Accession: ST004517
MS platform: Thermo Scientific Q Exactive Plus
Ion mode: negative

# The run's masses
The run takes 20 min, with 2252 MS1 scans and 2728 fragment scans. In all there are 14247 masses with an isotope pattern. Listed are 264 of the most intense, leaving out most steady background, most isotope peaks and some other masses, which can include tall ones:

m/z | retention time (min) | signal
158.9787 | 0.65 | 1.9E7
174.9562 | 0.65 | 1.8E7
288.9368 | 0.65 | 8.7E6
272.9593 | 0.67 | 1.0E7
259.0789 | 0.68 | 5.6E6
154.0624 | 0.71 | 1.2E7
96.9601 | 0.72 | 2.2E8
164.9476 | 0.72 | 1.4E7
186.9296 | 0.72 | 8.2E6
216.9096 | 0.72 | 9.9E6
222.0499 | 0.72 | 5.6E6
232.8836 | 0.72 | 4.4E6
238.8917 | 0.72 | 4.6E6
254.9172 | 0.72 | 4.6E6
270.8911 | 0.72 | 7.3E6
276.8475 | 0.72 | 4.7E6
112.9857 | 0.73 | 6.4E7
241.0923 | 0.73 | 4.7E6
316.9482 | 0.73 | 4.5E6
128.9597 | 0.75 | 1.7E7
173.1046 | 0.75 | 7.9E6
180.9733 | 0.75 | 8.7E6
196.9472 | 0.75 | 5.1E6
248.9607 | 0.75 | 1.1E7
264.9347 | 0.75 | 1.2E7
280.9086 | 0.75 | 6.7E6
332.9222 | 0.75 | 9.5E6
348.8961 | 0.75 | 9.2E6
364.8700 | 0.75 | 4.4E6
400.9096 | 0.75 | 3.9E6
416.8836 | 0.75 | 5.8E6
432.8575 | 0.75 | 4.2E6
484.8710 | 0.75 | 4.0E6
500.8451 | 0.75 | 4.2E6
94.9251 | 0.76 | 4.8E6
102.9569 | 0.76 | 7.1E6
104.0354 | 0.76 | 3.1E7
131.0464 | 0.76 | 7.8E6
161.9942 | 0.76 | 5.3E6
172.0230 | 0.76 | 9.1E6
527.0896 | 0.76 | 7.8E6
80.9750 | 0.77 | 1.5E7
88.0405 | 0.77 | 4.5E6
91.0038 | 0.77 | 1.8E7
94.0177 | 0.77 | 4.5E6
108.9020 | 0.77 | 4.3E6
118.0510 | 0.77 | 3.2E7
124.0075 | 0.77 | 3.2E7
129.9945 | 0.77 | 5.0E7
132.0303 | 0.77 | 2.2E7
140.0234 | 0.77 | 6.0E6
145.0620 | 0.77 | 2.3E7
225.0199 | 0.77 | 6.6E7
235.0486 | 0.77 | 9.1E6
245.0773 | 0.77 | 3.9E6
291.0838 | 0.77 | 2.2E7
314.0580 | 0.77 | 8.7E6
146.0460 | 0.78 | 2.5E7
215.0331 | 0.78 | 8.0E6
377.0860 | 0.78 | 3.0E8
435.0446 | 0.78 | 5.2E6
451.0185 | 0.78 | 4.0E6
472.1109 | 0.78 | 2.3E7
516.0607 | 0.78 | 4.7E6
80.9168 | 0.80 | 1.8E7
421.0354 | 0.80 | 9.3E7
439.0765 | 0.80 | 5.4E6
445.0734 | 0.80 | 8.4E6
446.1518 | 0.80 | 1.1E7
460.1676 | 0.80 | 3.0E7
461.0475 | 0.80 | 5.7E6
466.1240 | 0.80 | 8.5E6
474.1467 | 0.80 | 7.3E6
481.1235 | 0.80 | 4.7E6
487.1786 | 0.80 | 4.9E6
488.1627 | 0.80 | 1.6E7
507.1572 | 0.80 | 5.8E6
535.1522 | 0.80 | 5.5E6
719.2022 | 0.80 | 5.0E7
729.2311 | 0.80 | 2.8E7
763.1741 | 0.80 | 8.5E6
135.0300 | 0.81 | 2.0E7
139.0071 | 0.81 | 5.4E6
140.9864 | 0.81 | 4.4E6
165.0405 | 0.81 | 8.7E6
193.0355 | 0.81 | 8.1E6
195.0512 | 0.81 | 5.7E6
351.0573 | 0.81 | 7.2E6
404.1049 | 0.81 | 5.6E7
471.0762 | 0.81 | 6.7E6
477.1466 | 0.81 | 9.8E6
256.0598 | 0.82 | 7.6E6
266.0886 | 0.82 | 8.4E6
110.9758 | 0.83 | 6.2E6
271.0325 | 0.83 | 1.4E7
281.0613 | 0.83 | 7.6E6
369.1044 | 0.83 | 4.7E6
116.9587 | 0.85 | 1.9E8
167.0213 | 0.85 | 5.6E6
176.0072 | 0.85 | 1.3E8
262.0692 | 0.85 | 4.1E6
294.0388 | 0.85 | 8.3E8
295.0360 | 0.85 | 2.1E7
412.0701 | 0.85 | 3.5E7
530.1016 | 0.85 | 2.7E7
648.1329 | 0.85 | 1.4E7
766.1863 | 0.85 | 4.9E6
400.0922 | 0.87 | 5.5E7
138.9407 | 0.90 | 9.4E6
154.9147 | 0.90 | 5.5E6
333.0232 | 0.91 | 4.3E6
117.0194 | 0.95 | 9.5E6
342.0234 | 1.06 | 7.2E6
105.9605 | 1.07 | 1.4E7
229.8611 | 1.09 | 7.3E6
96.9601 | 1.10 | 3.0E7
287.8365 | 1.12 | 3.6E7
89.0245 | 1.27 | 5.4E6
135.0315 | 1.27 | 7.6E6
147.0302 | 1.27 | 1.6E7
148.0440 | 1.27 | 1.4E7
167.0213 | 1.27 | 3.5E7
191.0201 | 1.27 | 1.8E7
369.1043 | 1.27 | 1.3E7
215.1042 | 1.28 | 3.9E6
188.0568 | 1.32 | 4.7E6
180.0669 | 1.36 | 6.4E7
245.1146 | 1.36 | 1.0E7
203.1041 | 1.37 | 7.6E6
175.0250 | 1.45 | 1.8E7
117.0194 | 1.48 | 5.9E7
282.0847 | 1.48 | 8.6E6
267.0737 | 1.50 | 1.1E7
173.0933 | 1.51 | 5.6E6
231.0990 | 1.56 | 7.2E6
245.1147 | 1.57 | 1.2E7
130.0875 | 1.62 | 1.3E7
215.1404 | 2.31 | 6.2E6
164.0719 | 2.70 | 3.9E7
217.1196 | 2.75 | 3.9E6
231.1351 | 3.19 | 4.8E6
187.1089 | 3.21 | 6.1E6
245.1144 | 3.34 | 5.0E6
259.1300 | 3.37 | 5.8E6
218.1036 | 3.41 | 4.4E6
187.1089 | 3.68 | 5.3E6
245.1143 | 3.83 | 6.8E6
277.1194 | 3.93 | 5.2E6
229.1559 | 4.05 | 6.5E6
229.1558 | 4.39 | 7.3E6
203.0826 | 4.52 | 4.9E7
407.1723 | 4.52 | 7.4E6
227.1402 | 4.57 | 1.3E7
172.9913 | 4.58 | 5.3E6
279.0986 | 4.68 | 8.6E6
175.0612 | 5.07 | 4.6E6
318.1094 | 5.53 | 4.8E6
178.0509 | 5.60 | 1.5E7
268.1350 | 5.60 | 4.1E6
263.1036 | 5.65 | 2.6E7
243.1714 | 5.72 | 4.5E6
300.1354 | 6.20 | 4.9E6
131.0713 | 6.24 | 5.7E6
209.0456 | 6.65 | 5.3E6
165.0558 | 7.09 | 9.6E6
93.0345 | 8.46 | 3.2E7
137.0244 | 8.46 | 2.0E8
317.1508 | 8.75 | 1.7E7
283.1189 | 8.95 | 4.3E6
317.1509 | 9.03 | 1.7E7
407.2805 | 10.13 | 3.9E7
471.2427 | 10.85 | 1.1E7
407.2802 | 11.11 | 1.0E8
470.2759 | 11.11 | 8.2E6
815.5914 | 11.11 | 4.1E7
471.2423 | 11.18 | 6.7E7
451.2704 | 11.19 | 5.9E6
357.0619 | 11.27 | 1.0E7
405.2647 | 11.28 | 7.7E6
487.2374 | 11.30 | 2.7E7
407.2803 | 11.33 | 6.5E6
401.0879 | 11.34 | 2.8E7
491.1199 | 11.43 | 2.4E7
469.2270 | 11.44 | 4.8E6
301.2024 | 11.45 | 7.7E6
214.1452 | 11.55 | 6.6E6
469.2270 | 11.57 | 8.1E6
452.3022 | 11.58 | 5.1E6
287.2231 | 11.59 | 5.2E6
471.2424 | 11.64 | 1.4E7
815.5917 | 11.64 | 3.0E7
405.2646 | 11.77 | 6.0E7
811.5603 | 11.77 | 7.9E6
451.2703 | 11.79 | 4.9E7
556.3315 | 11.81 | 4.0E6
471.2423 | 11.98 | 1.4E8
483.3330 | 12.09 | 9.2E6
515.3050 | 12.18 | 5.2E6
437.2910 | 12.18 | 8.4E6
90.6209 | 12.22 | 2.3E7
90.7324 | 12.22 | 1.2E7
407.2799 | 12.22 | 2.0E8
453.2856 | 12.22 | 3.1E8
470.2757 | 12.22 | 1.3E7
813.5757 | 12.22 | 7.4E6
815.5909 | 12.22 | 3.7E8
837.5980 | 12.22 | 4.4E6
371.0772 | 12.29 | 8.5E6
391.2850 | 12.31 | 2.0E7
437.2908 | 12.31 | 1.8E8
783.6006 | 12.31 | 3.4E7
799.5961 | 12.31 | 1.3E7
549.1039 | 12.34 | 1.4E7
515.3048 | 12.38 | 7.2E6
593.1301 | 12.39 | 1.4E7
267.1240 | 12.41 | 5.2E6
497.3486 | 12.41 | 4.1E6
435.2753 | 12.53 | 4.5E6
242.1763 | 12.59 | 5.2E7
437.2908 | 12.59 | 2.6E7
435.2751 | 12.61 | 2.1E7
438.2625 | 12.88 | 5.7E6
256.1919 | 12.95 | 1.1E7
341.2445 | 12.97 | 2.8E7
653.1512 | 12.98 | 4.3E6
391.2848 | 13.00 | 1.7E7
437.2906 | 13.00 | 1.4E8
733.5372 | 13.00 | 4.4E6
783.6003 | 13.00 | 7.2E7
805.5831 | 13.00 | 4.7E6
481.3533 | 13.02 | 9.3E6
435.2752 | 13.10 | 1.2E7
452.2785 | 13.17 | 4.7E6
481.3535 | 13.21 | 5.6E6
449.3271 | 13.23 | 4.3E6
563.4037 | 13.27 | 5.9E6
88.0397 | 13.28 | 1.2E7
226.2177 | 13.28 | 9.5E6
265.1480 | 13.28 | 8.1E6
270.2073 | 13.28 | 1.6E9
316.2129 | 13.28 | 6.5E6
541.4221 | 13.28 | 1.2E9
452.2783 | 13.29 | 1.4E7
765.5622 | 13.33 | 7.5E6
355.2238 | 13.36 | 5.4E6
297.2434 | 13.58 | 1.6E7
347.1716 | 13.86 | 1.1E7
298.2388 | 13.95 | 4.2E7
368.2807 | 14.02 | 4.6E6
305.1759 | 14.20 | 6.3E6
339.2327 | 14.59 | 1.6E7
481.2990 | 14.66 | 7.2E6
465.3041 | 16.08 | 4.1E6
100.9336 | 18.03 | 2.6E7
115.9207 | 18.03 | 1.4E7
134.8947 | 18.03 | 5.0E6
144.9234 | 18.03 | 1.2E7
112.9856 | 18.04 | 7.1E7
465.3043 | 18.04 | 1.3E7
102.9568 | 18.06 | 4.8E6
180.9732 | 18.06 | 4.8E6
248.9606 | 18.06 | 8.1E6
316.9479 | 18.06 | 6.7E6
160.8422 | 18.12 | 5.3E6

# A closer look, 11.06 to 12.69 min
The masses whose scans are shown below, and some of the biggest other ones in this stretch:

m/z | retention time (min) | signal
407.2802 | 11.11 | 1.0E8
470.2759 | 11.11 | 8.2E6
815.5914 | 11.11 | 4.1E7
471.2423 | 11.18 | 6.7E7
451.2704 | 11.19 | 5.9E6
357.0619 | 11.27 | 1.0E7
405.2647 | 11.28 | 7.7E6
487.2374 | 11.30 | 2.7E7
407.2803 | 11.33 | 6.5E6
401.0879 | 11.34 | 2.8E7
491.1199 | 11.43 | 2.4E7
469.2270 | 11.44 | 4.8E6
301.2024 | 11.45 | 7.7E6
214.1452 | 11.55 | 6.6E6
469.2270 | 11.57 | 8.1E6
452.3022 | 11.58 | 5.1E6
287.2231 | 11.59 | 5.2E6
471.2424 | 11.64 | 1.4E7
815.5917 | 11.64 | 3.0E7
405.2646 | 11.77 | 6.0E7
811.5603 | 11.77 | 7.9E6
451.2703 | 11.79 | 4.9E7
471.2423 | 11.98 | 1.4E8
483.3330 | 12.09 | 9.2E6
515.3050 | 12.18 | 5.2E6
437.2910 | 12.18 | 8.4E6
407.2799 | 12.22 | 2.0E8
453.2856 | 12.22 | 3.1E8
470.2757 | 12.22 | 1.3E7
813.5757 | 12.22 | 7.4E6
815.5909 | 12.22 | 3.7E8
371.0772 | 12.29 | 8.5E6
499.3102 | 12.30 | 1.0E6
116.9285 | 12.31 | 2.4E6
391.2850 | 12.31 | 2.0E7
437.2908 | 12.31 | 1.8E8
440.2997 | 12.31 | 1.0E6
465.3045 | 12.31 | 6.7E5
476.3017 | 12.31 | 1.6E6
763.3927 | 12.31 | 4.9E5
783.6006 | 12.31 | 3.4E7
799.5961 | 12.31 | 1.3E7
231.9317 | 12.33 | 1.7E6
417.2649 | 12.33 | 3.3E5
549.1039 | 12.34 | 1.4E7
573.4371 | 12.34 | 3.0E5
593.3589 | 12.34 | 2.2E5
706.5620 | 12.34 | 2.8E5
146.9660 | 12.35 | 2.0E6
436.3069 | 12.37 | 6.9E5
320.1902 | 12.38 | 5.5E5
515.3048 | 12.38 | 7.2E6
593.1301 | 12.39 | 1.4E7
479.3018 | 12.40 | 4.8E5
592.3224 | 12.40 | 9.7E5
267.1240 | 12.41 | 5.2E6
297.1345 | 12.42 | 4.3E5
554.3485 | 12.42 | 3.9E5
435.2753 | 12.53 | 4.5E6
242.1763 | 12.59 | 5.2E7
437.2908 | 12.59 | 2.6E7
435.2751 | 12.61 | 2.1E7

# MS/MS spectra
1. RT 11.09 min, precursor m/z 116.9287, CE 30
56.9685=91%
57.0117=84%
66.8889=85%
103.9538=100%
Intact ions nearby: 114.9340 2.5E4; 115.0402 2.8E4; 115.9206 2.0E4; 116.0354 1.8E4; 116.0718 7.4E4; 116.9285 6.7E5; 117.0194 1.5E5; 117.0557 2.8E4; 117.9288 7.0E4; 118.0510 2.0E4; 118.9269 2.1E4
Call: Reads as inorganic or metal-containing ion. A better scan would help confirm this.

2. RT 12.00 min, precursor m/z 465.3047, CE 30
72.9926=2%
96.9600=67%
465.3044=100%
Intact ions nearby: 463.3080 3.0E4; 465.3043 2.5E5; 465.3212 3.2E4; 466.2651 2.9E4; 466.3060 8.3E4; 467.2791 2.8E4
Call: [M-H]- of C27H46O4S; a weak lead is cholesterol sulfate, CC(C)CCCC(C)C1CCC2C3CC=C4CC(OS(=O)(=O)O)CCC4(C)C3CCC12C or something close to it. Likely class: Steroids and steroid derivatives.
Candidates for C27H46O4S [M-H]-, with the chance of each:
- cholesterol sulfate, CC(C)CCCC(C)C1CCC2C3CC=C4CC(OS(=O)(=O)O)CCC4(C)C3CCC12C, p=0.48
- 5a-cholest-7-en-3b-ol sulfate, CC(C)CCCC(C)C1CCC2C3=CCC4CC(OS(=O)(=O)O)CCC4(C)C3CCC21C, p=0.05
- other, p=0.47
Assigned peaks:
- 96.9600 HO4S-
- 465.3044 C27H45O4S- (precursor)

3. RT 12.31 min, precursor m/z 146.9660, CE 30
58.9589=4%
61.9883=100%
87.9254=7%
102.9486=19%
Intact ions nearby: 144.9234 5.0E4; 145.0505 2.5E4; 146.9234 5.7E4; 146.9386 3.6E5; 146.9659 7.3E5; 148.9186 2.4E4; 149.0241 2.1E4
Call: Reads as inorganic or metal-containing ion. A better scan would help confirm this.

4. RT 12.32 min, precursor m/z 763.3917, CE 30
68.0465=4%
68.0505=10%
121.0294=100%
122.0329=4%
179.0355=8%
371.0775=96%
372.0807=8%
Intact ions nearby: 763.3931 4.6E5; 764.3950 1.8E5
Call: Ion formula probably C40H59O14-.
Assigned peaks:
- 121.0294 C7H5O2-
- 179.0355 C9H7O4-
- 371.0775 C19H15O8-

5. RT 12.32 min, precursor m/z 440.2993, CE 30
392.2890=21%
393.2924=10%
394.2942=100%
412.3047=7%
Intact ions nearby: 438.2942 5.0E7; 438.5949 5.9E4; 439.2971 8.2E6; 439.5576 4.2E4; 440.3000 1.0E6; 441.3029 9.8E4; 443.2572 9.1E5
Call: Mass differences fit CH2O2 to 394.2942.

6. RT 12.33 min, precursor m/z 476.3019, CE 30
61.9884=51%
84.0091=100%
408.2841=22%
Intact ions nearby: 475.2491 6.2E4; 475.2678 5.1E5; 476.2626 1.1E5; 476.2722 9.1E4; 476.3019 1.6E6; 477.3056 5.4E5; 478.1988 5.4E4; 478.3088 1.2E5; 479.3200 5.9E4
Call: The ion is C27H42NO6-. Another ion of the same compound would help confirm this.
Assigned peaks:
- 84.0091 C3H2NO2-

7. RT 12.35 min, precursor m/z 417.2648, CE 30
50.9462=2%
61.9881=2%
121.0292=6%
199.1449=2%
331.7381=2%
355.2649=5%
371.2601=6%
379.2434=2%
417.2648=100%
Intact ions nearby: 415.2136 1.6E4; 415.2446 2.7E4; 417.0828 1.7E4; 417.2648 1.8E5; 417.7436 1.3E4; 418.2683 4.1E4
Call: The ion is C25H37O5-.
Assigned peaks:
- 121.0292 C7H5O2-
- 355.2649 C24H35O2- loss of CH2O3
- 371.2601 C24H35O3- loss of CH2O2
- 417.2648 C25H37O5- (precursor)

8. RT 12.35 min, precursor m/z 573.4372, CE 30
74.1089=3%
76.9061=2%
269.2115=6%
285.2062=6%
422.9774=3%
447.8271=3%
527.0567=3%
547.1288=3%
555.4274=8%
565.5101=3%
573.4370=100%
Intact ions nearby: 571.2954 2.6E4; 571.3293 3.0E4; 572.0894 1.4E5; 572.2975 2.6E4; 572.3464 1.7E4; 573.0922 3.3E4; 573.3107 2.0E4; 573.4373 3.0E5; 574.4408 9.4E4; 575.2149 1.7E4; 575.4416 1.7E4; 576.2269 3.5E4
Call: Ion formula probably C32H61O8-.

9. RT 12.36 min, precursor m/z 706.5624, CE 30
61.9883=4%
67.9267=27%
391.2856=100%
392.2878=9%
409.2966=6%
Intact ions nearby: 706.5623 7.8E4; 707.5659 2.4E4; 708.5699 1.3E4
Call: Tentative formulas, best first: C42H76NO7-, score 0.77. If C42H76NO7-: peaks explained: 409.2966 C24H41O5-, 391.2856 C24H39O4-.

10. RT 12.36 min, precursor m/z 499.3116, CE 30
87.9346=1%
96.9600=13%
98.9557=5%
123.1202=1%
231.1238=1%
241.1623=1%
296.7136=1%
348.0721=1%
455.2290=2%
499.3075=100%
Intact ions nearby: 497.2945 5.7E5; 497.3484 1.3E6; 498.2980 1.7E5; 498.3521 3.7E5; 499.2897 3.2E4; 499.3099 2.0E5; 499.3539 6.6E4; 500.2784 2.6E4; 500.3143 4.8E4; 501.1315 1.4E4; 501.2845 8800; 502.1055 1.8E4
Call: C27H47O6S-; most likely C27H48O6S as [M-H]-. No structure assigned. A better scan would help confirm this.
Candidates for C27H48O6S [M-H]-, with the chance of each:
- CC(C)CCCC(C)C1CCC2C3CC(O)C4(O)CC(OS(=O)(=O)O)CCC4(C)C3CCC12C, p=0.17
- CC(C)C(CCC(C)C1CCC2C3C(O)CC4CC(O)CCC4(C)C3CCC12C)OS(=O)(=O)O, p=0.10
- CC(CCC(O)(OS(=O)(=O)O)C(C)C)C1CCC2C3C(O)CC4CCCCC4(C)C3CCC12C, p=0.05
- other, p=0.68
Assigned peaks:
- 96.9600 HO4S-
- 231.1238 C11H19O5-
- 241.1623 C14H25OS-
- 499.3075 C27H47O6S- (precursor)

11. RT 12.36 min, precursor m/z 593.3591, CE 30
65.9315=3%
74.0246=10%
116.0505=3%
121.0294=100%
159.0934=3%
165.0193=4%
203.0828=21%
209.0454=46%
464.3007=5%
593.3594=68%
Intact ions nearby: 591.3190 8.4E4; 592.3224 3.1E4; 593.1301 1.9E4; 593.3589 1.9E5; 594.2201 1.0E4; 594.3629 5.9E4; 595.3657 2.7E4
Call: [M-H]- of C35H50N2O6; probably Trp-CA, CC(CCC(=O)NC(Cc1c[nH]c2ccccc12)C(=O)O)C1CCC2C3C(O)CC4CC(O)CCC4(C)C3CC(O)C12C or a near isomer. A better scan would help confirm this.
Assigned peaks:
- 74.0246 C2H4NO2-
- 121.0294 C7H5O2-
- 165.0193 C8H5O4-
- 203.0828 C11H11N2O2-
- 209.0454 C10H9O5-
- 464.3007 C26H42NO6- loss of C9H7N
- 593.3594 C35H49N2O6- (precursor)

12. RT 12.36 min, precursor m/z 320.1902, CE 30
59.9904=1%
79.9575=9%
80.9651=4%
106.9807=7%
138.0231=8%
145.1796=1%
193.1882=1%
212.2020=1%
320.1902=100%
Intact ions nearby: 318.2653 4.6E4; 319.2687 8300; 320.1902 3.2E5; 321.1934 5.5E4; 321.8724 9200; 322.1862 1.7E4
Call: [M-H]- of C15H31NO4S; probably 2-[dodecanoyl(methyl)amino]ethanesulfonic acid, CCCCCCCCCCCC(=O)N(C)CCS(=O)(=O)O or a near isomer.
Assigned peaks:
- 59.9904 CH2NS-
- 80.9651 HO3S-
- 106.9807 C2H3O3S-
- 138.0231 C3H8NO3S- loss of C12H22O
- 212.2020 C13H26NO- loss of C2H4O3S
- 320.1902 C15H30NO4S- (precursor)

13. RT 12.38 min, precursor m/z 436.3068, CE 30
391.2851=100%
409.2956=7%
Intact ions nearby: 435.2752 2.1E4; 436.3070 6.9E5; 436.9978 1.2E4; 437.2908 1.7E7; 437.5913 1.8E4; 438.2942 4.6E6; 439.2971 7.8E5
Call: Ion formula probably C25H42NO5-.
Assigned peaks:
- 391.2851 C24H39O4- loss of CH3NO
- 409.2956 C24H41O5- loss of HCN

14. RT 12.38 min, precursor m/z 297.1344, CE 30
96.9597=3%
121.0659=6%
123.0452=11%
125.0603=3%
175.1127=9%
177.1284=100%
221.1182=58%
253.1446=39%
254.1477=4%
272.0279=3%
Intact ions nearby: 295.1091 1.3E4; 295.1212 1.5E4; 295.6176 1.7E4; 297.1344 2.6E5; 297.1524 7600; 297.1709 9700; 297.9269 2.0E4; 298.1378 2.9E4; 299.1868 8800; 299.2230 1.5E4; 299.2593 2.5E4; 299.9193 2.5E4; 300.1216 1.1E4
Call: C15H21O6-; most likely C15H22O6 as [M-H]-. No structure assigned.
Assigned peaks:
- 121.0659 C8H9O- loss of C7H12O5
- 123.0452 C7H7O2- loss of C8H14O4
- 175.1127 C12H15O- loss of C3H6O5
- 177.1284 C12H17O- loss of C3H4O5
- 221.1182 C13H17O3- loss of C2H4O3
- 253.1446 C14H21O4- loss of CO2

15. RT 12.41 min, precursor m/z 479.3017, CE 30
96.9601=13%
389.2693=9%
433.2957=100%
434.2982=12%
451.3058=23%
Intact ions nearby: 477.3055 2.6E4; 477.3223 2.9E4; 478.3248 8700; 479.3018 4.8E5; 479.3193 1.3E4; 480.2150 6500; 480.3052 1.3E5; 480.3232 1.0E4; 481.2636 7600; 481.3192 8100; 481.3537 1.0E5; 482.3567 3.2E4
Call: The ion is C27H43O7-. Likely class: Steroids and steroid derivatives.
Assigned peaks:
- 389.2693 C24H37O4- loss of C3H6O3
- 433.2957 C26H41O5- loss of CH2O2
- 451.3058 C26H43O6- loss of CO

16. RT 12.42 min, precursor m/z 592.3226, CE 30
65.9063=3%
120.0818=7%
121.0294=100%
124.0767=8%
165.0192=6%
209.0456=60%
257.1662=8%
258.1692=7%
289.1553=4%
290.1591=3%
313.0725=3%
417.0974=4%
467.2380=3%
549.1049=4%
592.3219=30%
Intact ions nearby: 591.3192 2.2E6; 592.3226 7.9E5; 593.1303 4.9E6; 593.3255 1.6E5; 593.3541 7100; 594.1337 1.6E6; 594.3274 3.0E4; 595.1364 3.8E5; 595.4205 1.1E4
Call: C33H43N4O6-; most likely C33H44N4O6 as [M-H]-. No structure assigned. Likely class: Tetrapyrroles and derivatives. The selected precursor is its M+1 isotope peak.

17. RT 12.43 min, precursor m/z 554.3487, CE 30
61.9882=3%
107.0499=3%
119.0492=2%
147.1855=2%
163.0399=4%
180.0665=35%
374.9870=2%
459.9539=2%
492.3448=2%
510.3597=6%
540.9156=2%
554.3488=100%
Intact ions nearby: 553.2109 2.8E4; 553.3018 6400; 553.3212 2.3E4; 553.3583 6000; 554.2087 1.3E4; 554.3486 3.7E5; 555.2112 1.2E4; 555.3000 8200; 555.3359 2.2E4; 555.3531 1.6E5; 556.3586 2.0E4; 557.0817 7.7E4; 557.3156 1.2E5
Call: Tyr-DCA, CC(CCC(=O)NC(Cc1ccc(O)cc1)C(=O)O)C1CCC2C3CCC4CC(O)CCC4(C)C3CC(O)C12C or a close isomer (C33H49NO6, [M-H]-). Likely class: Steroids and steroid derivatives.
Candidates for C33H49NO6 [M-H]-, with the chance of each:
- Tyr-DCA, CC(CCC(=O)NC(Cc1ccc(O)cc1)C(=O)O)C1CCC2C3CCC4CC(O)CCC4(C)C3CC(O)C12C, p=0.08
- Tyr-CDCA, CC(CCC(=O)NC(Cc1ccc(O)cc1)C(=O)O)C1CCC2C3C(O)CC4CC(O)CCC4(C)C3CCC12C, p=0.04
- other, p=0.88
Assigned peaks:
- 107.0499 C7H7O-
- 119.0492 C8H7O-
- 163.0399 C9H7O3-
- 180.0665 C9H10NO3-
- 510.3597 C32H48NO4- loss of CO2
- 554.3488 C33H48NO6- (precursor)

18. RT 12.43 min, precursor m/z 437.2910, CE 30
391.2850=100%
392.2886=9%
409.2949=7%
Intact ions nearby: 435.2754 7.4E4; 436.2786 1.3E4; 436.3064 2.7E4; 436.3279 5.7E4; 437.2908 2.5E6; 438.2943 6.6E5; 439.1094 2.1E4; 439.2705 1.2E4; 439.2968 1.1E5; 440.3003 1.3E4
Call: The ion is C25H41O6-. Likely class: Steroids and steroid derivatives.
Assigned peaks:
- 391.2850 C24H39O4- loss of CH2O2
- 409.2949 C24H41O5- loss of CO

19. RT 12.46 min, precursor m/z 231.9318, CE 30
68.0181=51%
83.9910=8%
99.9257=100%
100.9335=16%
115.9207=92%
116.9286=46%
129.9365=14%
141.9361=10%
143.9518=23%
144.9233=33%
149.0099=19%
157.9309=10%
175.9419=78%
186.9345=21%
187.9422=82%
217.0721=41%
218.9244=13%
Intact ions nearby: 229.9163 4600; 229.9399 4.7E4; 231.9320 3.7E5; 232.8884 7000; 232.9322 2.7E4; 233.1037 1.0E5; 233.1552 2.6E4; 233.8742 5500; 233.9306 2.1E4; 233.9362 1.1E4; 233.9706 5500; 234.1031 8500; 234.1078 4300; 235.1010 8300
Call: Reads as inorganic or metal-containing ion.

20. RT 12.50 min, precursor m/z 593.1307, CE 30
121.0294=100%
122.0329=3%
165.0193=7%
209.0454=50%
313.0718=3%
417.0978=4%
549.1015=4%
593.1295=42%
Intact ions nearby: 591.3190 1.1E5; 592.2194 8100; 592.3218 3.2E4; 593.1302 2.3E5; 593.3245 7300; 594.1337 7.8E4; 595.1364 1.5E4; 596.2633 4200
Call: C30H25O13-; most likely C30H26O13 as [M-H]-. No structure assigned.
Candidates for C30H26O13 [M-H]-, with the chance of each:
- O=C(O)c1ccc(C(=O)OCCOC(=O)c2ccc(C(=O)OCCOC(=O)c3ccc(C(=O)OCCO)cc3)cc2)cc1, p=0.29
- other, p=0.71
Assigned peaks:
- 121.0294 C7H5O2-
- 165.0193 C8H5O4-
- 209.0454 C10H9O5-
- 417.0978 C24H17O7- loss of C6H8O6
- 593.1295 C30H25O13- (precursor)

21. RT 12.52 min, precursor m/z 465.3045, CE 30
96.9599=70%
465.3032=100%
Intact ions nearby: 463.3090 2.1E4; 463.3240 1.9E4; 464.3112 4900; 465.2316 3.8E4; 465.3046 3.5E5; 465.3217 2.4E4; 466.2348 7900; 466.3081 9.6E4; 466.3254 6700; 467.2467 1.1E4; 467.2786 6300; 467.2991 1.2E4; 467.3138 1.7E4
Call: [M-H]- of C27H46O4S; best candidate, uncertain: cholesterol sulfate, CC(C)CCCC(C)C1CCC2C3CC=C4CC(OS(=O)(=O)O)CCC4(C)C3CCC12C. Likely class: Steroids and steroid derivatives.
Candidates for C27H46O4S [M-H]-, with the chance of each:
- cholesterol sulfate, CC(C)CCCC(C)C1CCC2C3CC=C4CC(OS(=O)(=O)O)CCC4(C)C3CCC12C, p=0.60
- 5a-cholest-7-en-3b-ol sulfate, CC(C)CCCC(C)C1CCC2C3=CCC4CC(OS(=O)(=O)O)CCC4(C)C3CCC21C, p=0.03
- other, p=0.37
Assigned peaks:
- 96.9599 HO4S-
- 465.3032 C27H45O4S- (precursor)

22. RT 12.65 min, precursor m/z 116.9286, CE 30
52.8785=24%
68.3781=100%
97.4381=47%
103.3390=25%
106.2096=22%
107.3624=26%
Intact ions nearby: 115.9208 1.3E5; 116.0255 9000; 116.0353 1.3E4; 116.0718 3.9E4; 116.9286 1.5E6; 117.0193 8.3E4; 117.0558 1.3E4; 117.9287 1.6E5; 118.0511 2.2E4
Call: Reads as inorganic or metal-containing ion. A better scan would help confirm this.

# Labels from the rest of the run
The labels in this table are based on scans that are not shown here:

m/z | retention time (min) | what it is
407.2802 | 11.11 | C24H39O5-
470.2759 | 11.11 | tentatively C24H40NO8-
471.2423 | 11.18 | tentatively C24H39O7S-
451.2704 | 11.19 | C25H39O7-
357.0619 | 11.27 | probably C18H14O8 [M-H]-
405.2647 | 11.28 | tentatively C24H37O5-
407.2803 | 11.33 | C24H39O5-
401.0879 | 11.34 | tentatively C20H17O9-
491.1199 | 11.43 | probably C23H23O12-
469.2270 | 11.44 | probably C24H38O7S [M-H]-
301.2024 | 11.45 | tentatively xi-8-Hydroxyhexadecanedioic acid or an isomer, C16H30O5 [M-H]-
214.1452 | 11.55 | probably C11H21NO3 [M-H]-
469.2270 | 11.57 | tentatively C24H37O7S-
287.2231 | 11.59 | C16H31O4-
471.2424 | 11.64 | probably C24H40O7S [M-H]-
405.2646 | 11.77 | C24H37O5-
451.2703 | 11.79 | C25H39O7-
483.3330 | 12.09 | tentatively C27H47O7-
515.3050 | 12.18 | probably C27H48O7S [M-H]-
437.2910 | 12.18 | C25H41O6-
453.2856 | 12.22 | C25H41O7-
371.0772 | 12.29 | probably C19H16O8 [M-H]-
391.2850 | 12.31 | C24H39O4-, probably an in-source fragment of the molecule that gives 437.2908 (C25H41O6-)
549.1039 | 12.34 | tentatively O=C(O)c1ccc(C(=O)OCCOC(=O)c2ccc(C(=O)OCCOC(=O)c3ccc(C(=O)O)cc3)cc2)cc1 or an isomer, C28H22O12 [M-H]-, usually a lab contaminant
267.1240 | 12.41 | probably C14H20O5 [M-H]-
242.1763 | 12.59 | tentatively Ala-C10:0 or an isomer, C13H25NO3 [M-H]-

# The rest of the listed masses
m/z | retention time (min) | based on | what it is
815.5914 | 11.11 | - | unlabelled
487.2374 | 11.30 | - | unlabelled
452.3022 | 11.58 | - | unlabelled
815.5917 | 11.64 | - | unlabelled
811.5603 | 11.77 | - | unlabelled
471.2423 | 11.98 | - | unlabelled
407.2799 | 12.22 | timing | probably [M-H]- of the molecule that gives 453.2856 (C24H40O5)
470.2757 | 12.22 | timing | probably [M+NO3]- of the molecule that gives 453.2856 (C24H40O5)
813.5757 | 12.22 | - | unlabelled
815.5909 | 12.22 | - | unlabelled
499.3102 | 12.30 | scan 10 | probably C27H48O6S [M-H]-
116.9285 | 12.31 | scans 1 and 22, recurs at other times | probably an inorganic or metal-containing ion (perhaps background, or a peak's tail)
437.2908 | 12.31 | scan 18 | C25H41O6-
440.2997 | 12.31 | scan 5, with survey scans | probably an isotope peak of 437.2908
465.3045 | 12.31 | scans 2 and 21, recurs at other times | tentatively cholesterol sulfate or an isomer, C27H46O4S [M-H]- (perhaps background, or a peak's tail)
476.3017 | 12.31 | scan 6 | probably C27H42NO6-
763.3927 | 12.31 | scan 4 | tentatively C40H59O14-
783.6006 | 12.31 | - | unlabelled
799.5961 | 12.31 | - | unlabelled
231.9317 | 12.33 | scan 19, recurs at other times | probably an inorganic or metal-containing ion (perhaps background, or a peak's tail)
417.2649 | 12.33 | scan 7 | C25H37O5-
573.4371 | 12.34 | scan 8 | tentatively C32H61O8-
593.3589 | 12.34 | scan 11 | likely Trp-CA or an isomer, C35H50N2O6 [M-H]-
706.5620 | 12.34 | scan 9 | unlabelled
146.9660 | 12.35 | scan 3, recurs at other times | probably an inorganic or metal-containing ion (perhaps background, or a peak's tail)
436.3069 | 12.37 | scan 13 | tentatively C25H42NO5-
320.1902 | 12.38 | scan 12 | likely 2-[dodecanoyl(methyl)amino]ethanesulfonic acid or an isomer, C15H31NO4S [M-H]-, usually a lab contaminant
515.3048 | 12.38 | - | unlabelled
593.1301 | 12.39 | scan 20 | probably C30H26O13 [M-H]-
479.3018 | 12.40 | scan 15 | C27H43O7-
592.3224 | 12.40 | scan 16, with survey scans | probably an isotope peak of 591.3190
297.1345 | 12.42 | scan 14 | probably C15H22O6 [M-H]-
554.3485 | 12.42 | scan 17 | Tyr-DCA or an isomer, C33H49NO6 [M-H]-
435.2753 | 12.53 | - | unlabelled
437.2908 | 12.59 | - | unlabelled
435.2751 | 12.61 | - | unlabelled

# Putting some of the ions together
- At 12.22 min, 3 masses probably come from one molecule, C24H40O5: 453.2856 [M+HCOO]-, 407.2799 [M-H]- and 470.2757 [M+NO3]-.